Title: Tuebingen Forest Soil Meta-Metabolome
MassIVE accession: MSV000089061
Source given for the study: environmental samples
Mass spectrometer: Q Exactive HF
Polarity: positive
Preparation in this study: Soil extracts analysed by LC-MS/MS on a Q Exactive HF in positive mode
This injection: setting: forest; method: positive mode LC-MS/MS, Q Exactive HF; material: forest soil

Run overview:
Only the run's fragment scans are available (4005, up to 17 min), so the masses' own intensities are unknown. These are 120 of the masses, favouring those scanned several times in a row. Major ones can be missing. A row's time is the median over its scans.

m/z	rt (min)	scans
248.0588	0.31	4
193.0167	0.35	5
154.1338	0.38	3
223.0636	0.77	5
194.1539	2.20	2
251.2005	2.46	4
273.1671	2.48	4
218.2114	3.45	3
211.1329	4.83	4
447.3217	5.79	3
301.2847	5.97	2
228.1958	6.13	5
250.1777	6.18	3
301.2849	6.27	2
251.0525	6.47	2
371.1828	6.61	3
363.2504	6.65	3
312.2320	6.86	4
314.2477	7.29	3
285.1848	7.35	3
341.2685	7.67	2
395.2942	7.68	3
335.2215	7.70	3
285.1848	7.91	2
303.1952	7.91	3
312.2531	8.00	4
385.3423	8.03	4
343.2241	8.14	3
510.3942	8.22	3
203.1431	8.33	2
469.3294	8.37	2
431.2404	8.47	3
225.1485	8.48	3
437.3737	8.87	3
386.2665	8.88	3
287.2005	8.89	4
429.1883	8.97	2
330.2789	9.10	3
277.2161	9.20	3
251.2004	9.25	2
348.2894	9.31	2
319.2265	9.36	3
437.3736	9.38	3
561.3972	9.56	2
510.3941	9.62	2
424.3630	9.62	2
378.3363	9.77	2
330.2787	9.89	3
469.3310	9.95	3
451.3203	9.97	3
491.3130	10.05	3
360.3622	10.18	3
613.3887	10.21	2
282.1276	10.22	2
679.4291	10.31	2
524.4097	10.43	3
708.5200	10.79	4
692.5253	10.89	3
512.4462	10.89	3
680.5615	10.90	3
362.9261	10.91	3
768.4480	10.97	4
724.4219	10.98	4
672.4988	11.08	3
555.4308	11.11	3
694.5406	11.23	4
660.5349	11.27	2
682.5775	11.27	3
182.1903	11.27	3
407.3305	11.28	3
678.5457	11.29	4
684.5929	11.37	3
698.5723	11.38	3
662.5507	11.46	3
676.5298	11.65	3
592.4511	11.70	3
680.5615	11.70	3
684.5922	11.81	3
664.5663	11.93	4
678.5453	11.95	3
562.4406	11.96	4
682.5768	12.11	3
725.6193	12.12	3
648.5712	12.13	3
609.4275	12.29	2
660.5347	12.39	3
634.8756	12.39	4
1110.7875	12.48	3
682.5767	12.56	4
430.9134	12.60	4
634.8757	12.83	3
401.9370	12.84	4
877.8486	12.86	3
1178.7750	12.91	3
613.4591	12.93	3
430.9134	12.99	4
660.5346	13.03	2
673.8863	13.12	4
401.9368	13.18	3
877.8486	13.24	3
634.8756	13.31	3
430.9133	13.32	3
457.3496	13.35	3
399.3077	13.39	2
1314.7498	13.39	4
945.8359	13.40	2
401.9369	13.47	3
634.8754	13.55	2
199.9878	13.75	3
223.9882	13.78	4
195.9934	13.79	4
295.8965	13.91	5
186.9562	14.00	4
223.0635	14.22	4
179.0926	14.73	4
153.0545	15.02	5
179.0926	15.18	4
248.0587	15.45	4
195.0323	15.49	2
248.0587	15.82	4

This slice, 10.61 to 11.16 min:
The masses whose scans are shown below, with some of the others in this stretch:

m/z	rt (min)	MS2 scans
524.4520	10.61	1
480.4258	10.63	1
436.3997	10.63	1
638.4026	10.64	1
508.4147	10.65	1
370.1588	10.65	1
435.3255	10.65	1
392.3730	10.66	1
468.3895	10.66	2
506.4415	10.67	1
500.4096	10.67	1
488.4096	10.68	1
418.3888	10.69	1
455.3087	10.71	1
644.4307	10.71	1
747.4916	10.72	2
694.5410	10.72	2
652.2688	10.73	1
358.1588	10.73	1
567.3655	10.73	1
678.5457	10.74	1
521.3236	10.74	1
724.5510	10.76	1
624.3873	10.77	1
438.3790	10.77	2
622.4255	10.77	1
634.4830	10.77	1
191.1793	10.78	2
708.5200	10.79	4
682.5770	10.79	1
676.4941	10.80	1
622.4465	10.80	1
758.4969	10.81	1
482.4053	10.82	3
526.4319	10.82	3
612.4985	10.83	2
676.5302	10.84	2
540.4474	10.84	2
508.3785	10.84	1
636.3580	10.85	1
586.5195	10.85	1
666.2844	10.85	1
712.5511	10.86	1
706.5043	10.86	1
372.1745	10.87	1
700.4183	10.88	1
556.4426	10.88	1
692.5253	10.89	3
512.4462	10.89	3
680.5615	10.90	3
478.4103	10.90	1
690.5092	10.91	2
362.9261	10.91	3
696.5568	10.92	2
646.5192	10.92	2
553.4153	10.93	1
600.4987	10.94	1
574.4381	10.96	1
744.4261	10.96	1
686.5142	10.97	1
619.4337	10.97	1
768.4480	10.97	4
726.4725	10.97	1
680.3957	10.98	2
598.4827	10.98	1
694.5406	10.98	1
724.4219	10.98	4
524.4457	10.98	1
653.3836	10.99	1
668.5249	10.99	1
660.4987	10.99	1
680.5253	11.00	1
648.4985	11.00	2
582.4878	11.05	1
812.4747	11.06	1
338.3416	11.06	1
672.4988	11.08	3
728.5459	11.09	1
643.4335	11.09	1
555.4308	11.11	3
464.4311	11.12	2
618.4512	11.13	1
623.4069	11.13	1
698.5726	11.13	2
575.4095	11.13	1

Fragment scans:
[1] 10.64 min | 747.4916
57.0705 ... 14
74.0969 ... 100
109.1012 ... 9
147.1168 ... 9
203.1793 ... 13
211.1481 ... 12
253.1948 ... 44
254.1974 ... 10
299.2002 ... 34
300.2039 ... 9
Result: By mass alone: 147.1168 C11H15+, 109.1012 C8H13+, 74.0969 C4H12N+. Formula candidates: C38H72N2O10P+, score 0.46. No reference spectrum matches.

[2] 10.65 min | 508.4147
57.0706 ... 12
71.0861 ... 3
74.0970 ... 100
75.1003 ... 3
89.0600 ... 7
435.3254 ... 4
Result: Tentative composition C34H54NO2+. Another ion of the same compound would help confirm this.
Peak formulas, by exact mass: m/z 57.0706 C4H9+; m/z 74.0970 C4H12N+

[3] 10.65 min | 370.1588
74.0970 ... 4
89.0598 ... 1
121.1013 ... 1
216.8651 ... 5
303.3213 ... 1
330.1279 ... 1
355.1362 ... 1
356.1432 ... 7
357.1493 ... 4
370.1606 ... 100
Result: By mass alone: 89.0598 C4H9O2+. No formula scored well. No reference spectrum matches.

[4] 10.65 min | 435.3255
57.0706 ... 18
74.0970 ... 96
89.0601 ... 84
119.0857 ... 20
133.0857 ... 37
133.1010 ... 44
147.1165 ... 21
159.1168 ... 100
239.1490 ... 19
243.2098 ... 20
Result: Tentative composition C30H43O2+. Another ion of the same compound would help confirm this.
Peak formulas, by exact mass: m/z 57.0706 C4H9+; m/z 119.0857 C9H11+; m/z 147.1165 C11H15+; m/z 159.1168 C12H15+

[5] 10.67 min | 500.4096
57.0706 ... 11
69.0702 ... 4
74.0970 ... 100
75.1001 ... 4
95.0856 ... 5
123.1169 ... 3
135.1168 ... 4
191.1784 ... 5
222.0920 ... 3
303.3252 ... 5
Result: Tentative composition C32H54NO3+.
Peak formulas, by exact mass: m/z 57.0706 C4H9+; m/z 74.0970 C4H12N+; m/z 95.0856 C7H11+

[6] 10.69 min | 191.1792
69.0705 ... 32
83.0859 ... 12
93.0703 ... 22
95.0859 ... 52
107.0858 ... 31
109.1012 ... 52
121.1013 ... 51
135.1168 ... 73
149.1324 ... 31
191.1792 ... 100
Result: The ion is C14H23+. May be an in-source fragment.
Peak formulas, by exact mass: m/z 69.0705 C5H9+ loss of C9H14; m/z 83.0859 C6H11+ loss of C8H12; m/z 93.0703 C7H9+ loss of C7H14; m/z 95.0859 C7H11+ loss of C7H12; m/z 107.0858 C8H11+ loss of C6H12; m/z 109.1012 C8H13+ loss of C6H10; m/z 149.1324 C11H17+ loss of C3H6; m/z 191.1792 C14H23+ precursor

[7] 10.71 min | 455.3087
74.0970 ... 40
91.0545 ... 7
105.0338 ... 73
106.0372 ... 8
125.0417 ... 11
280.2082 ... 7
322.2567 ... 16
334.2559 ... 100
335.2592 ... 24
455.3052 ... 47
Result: By mass alone: 91.0545 C7H7+, 74.0970 C4H12N+. No formula scored well. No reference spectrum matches.

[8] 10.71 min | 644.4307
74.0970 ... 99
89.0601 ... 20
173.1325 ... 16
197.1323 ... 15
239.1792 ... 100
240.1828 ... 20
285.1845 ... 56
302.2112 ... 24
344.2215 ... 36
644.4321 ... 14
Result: By mass alone: 173.1325 C13H17+, 89.0601 C4H9O2+, 74.0970 C4H12N+. Often a marker: 89.0601 (polyethylene glycol unit); isomers are possible. No formula scored well. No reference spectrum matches.

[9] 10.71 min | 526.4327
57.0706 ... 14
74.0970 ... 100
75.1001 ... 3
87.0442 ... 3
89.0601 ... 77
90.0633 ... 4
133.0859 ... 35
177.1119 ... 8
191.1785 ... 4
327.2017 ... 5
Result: The ion is C27H60NO8+. Likely class: Organooxygen compounds.
Peak formulas, by exact mass: m/z 57.0706 C4H9+; m/z 327.2017 C14H31O8+ loss of C13H29N

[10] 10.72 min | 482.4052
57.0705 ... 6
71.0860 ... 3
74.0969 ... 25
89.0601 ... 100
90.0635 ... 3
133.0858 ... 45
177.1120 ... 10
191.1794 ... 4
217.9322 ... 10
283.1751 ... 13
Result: The ion is C25H56NO7+. Likely class: Organooxygen compounds.
Peak formulas, by exact mass: m/z 57.0705 C4H9+; m/z 191.1794 C14H23+; m/z 283.1751 C12H27O7+ loss of C13H29N

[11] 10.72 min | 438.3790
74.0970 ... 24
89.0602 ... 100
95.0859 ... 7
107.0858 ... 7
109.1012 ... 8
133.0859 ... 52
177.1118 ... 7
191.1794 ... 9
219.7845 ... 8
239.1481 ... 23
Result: The ion is C23H52NO6+. Likely class: Organooxygen compounds.
Peak formulas, by exact mass: m/z 95.0859 C7H11+; m/z 107.0858 C8H11+; m/z 109.1012 C8H13+; m/z 191.1794 C14H23+

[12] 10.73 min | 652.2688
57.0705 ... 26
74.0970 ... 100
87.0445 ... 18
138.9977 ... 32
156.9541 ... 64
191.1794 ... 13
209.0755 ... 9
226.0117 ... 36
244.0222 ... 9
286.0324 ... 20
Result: By mass alone: 87.0445 C4H7O2+, 74.0970 C4H12N+. No formula scored well. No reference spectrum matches.

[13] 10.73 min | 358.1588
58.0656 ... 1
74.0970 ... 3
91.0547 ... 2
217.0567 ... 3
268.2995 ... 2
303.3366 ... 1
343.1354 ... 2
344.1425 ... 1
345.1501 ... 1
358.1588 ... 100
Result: By mass alone: 91.0547 C7H7+, 58.0656 C3H8N+. Often a marker: 91.0547 (benzyl or tropylium); isomers are possible. No formula scored well. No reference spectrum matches.

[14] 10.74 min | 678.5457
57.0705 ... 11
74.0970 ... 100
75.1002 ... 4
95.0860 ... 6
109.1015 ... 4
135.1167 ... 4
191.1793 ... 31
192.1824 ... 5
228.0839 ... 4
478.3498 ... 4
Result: By mass alone: 95.0860 C7H11+, 74.0970 C4H12N+. No formula scored well. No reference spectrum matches.

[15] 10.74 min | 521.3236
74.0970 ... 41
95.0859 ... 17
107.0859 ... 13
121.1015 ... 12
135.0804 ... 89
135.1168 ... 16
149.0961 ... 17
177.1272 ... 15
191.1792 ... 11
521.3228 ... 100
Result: By mass alone: 149.0961 C10H13O+, 135.0804 C9H11O+, 107.0859 C8H11+, 95.0859 C7H11+. No formula scored well. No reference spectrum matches.

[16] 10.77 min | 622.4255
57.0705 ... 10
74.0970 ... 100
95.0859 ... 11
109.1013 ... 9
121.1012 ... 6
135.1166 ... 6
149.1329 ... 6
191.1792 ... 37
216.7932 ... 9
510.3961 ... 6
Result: Formula candidates: C42H56NO3+, score 0.56. If right, neutral C42H55NO3, [M+H]+. Under C42H56NO3+: fragments: 191.1792 C14H23+, 149.1329 C11H17+, 109.1013 C8H13+, 95.0859 C7H11+, 74.0970 C4H12N+, 57.0705 C4H9+. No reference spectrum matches.

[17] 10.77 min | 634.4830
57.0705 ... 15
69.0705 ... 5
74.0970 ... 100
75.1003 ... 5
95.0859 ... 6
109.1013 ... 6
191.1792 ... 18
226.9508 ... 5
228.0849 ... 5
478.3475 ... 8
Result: By mass alone: 109.1013 C8H13+, 95.0859 C7H11+, 74.0970 C4H12N+. Formula candidates: C41H64NO4+, score 0.49. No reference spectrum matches.

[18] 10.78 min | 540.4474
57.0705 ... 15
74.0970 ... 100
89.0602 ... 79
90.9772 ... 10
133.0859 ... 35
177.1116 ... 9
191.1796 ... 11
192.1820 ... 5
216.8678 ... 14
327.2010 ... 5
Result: The ion is C28H62NO8+. Likely class: Organooxygen compounds.
Peak formulas, by exact mass: m/z 57.0705 C4H9+; m/z 191.1796 C14H23+; m/z 327.2010 C14H31O8+

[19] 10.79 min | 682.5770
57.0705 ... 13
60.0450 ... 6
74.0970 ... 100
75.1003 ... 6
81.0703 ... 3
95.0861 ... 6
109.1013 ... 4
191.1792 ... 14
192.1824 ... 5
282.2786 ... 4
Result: Formula candidates: C44H76NO4+, score 0.77. Under C44H76NO4+: fragment formulas: 191.1792 C14H23+, 95.0861 C7H11+, 57.0705 C4H9+. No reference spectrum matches.

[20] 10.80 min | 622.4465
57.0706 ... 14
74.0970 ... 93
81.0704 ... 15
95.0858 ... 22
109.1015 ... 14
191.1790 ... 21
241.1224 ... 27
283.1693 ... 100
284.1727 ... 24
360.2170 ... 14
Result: By mass alone: 109.1015 C8H13+, 95.0858 C7H11+, 81.0704 C6H9+. No formula scored well. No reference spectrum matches.

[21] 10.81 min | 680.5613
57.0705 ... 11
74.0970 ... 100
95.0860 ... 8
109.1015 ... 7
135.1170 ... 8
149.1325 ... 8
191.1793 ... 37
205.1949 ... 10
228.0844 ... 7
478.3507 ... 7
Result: By mass alone: 149.1325 C11H17+, 109.1015 C8H13+, 95.0860 C7H11+. No formula scored well. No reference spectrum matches.

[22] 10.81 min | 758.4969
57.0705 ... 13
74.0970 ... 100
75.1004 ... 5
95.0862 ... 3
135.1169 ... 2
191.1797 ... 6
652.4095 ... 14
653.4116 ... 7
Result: Tentative composition C45H69NNaO7+. Another ion of the same compound would help confirm this.
Peak formulas, by exact mass: m/z 57.0705 C4H9+; m/z 74.0970 C4H12N+; m/z 191.1797 C14H23+

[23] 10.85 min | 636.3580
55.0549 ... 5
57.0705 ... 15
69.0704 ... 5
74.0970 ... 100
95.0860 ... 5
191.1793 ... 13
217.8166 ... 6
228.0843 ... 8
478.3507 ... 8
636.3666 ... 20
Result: By mass alone: 95.0860 C7H11+, 74.0970 C4H12N+, 69.0704 C5H9+. No formula scored well. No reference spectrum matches.

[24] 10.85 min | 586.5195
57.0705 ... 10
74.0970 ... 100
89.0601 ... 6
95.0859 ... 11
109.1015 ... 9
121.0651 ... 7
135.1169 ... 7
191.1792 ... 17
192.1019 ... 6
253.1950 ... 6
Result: By mass alone: 121.0651 C8H9O+, 109.1015 C8H13+, 95.0859 C7H11+, 89.0601 C4H9O2+. No formula scored well. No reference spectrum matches.

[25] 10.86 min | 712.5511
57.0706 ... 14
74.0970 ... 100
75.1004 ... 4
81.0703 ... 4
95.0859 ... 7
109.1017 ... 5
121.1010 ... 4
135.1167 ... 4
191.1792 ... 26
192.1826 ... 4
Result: By mass alone: 109.1017 C8H13+, 95.0859 C7H11+, 74.0970 C4H12N+. No formula scored well. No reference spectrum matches.

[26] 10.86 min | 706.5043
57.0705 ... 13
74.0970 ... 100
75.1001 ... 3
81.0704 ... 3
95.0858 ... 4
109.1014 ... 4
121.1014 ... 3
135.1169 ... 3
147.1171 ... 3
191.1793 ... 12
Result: By mass alone: 74.0970 C4H12N+. Formula candidates: C44H68NO6+, score 0.43. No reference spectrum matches.

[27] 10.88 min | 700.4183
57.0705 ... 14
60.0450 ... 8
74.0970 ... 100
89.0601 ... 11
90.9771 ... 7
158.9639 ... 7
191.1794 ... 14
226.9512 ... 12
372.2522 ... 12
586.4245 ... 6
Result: By mass alone: 89.0601 C4H9O2+. No formula scored well. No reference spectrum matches.

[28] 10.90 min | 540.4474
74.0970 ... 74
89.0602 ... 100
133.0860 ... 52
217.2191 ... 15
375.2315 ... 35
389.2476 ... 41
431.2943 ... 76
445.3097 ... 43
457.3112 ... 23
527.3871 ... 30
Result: The ion is C28H62NO8+. A better scan would help confirm this. Some main peaks are unassigned, so the spectrum may be mixed.

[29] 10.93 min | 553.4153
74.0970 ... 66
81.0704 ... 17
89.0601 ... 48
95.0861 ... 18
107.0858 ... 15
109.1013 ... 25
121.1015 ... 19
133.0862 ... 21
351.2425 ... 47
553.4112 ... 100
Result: By mass alone: 109.1013 C8H13+, 107.0858 C8H11+, 89.0601 C4H9O2+, 81.0704 C6H9+. Often a marker: 89.0601 (polyethylene glycol unit); isomers are possible. No formula scored well. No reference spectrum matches.

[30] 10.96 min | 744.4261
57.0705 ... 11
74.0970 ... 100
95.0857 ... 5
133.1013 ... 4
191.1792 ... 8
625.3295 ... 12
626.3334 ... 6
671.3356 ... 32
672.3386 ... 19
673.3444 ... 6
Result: By mass alone: 95.0857 C7H11+, 74.0970 C4H12N+. Formula candidates: C48H58NO6+, score 0.31. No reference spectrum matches.

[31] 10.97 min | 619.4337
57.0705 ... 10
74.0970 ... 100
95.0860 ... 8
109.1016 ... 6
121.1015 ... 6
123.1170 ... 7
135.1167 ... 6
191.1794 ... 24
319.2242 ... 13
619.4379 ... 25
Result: By mass alone: 123.1170 C9H15+, 109.1016 C8H13+, 95.0860 C7H11+, 74.0970 C4H12N+. No formula scored well. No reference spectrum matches.

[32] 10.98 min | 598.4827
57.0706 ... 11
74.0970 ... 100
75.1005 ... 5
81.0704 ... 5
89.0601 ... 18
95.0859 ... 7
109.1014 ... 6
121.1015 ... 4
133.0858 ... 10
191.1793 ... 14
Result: The ion is C38H64NO4+.
Peak formulas, by exact mass: m/z 57.0706 C4H9+; m/z 81.0704 C6H9+; m/z 95.0859 C7H11+; m/z 109.1014 C8H13+; m/z 191.1793 C14H23+

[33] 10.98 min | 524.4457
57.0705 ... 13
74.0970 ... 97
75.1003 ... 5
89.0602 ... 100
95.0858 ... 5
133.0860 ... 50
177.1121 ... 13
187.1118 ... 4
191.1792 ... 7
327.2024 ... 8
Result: By mass alone: 89.0602 C4H9O2+. Often a marker: 89.0602 (polyethylene glycol unit); isomers are possible. No formula scored well. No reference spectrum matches.

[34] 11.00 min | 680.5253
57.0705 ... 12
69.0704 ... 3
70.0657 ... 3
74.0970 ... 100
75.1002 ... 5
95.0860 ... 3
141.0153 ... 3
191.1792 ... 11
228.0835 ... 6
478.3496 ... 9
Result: Tentative composition C43H70NO5+.
Peak formulas, by exact mass: m/z 57.0705 C4H9+; m/z 191.1792 C14H23+

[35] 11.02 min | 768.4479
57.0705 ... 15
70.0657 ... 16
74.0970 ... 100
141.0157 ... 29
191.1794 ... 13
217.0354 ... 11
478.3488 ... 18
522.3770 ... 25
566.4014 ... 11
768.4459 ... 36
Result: By mass alone: 74.0970 C4H12N+. No formula scored well. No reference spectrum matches.

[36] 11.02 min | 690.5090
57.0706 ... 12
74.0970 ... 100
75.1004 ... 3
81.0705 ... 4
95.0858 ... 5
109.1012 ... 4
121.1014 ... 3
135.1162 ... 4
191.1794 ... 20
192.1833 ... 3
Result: Tentative composition C44H68NO5+.
Peak formulas, by exact mass: m/z 57.0706 C4H9+; m/z 95.0858 C7H11+; m/z 191.1794 C14H23+

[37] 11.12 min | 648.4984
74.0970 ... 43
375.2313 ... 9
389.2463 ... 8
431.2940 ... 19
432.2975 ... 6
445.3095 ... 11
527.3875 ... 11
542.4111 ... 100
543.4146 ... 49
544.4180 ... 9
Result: Tentative composition C42H66NO4+. A better scan would help confirm this.
Peak formulas, by exact mass: m/z 375.2313 C26H31O2+; m/z 431.2940 C30H39O2+; m/z 445.3095 C31H41O2+; m/z 542.4111 C38H54O2+•

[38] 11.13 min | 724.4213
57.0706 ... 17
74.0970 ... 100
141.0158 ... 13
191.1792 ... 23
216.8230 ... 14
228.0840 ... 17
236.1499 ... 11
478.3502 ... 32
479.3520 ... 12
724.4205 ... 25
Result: No formula scored well. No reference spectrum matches.

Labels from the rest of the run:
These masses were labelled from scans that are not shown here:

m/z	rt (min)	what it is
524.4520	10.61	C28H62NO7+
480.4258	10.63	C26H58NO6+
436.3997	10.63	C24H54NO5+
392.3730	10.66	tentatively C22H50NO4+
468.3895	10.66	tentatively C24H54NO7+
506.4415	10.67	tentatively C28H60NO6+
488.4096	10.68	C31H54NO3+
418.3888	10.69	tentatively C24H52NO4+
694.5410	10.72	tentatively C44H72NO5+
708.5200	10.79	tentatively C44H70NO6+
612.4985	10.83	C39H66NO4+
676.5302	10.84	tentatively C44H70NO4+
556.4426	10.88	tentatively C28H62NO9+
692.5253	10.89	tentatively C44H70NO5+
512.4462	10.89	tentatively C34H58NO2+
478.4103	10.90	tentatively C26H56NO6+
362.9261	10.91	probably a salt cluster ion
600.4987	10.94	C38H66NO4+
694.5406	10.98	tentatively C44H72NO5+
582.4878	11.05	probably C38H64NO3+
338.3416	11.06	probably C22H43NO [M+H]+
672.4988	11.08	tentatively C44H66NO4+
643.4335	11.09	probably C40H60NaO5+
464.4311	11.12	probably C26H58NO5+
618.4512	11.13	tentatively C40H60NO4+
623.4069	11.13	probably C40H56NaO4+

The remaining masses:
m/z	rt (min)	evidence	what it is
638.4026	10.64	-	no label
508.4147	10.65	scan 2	tentatively C34H54NO2+
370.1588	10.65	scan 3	no label
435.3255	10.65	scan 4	tentatively C30H43O2+
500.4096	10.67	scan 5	tentatively C32H54NO3+
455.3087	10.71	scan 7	no label
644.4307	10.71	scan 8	no label
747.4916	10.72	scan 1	no label
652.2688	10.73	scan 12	no label
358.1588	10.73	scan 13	no label
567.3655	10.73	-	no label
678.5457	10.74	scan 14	no label
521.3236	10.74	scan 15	no label
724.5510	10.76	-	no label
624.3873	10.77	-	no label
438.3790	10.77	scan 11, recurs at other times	C23H52NO6+ (perhaps background, or a peak's tail)
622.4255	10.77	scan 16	no label
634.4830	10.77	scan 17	no label
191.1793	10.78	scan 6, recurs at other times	C14H23+ (perhaps background, or a peak's tail)
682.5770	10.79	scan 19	no label
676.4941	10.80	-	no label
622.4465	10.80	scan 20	no label
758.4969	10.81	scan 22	tentatively C45H69NNaO7+
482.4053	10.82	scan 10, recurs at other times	C25H56NO7+ (perhaps background, or a peak's tail)
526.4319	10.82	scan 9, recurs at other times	C27H60NO8+ (perhaps background, or a peak's tail)
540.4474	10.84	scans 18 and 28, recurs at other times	C28H62NO8+ (perhaps background, or a peak's tail)
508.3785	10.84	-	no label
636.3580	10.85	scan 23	no label
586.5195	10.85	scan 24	no label
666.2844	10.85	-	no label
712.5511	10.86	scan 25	no label
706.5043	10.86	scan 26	no label
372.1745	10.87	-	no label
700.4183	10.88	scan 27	no label
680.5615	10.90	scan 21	no label
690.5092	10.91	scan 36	tentatively C44H68NO5+
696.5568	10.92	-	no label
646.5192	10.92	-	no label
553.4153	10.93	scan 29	no label
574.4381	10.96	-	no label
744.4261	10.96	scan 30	no label
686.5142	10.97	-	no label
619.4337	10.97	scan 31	no label
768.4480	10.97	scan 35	no label
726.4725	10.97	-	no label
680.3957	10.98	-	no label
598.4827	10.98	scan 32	C38H64NO4+
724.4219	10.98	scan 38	no label
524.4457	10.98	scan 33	no label
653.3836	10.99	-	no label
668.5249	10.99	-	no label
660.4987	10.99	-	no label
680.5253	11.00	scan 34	tentatively C43H70NO5+
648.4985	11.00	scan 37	tentatively C42H66NO4+
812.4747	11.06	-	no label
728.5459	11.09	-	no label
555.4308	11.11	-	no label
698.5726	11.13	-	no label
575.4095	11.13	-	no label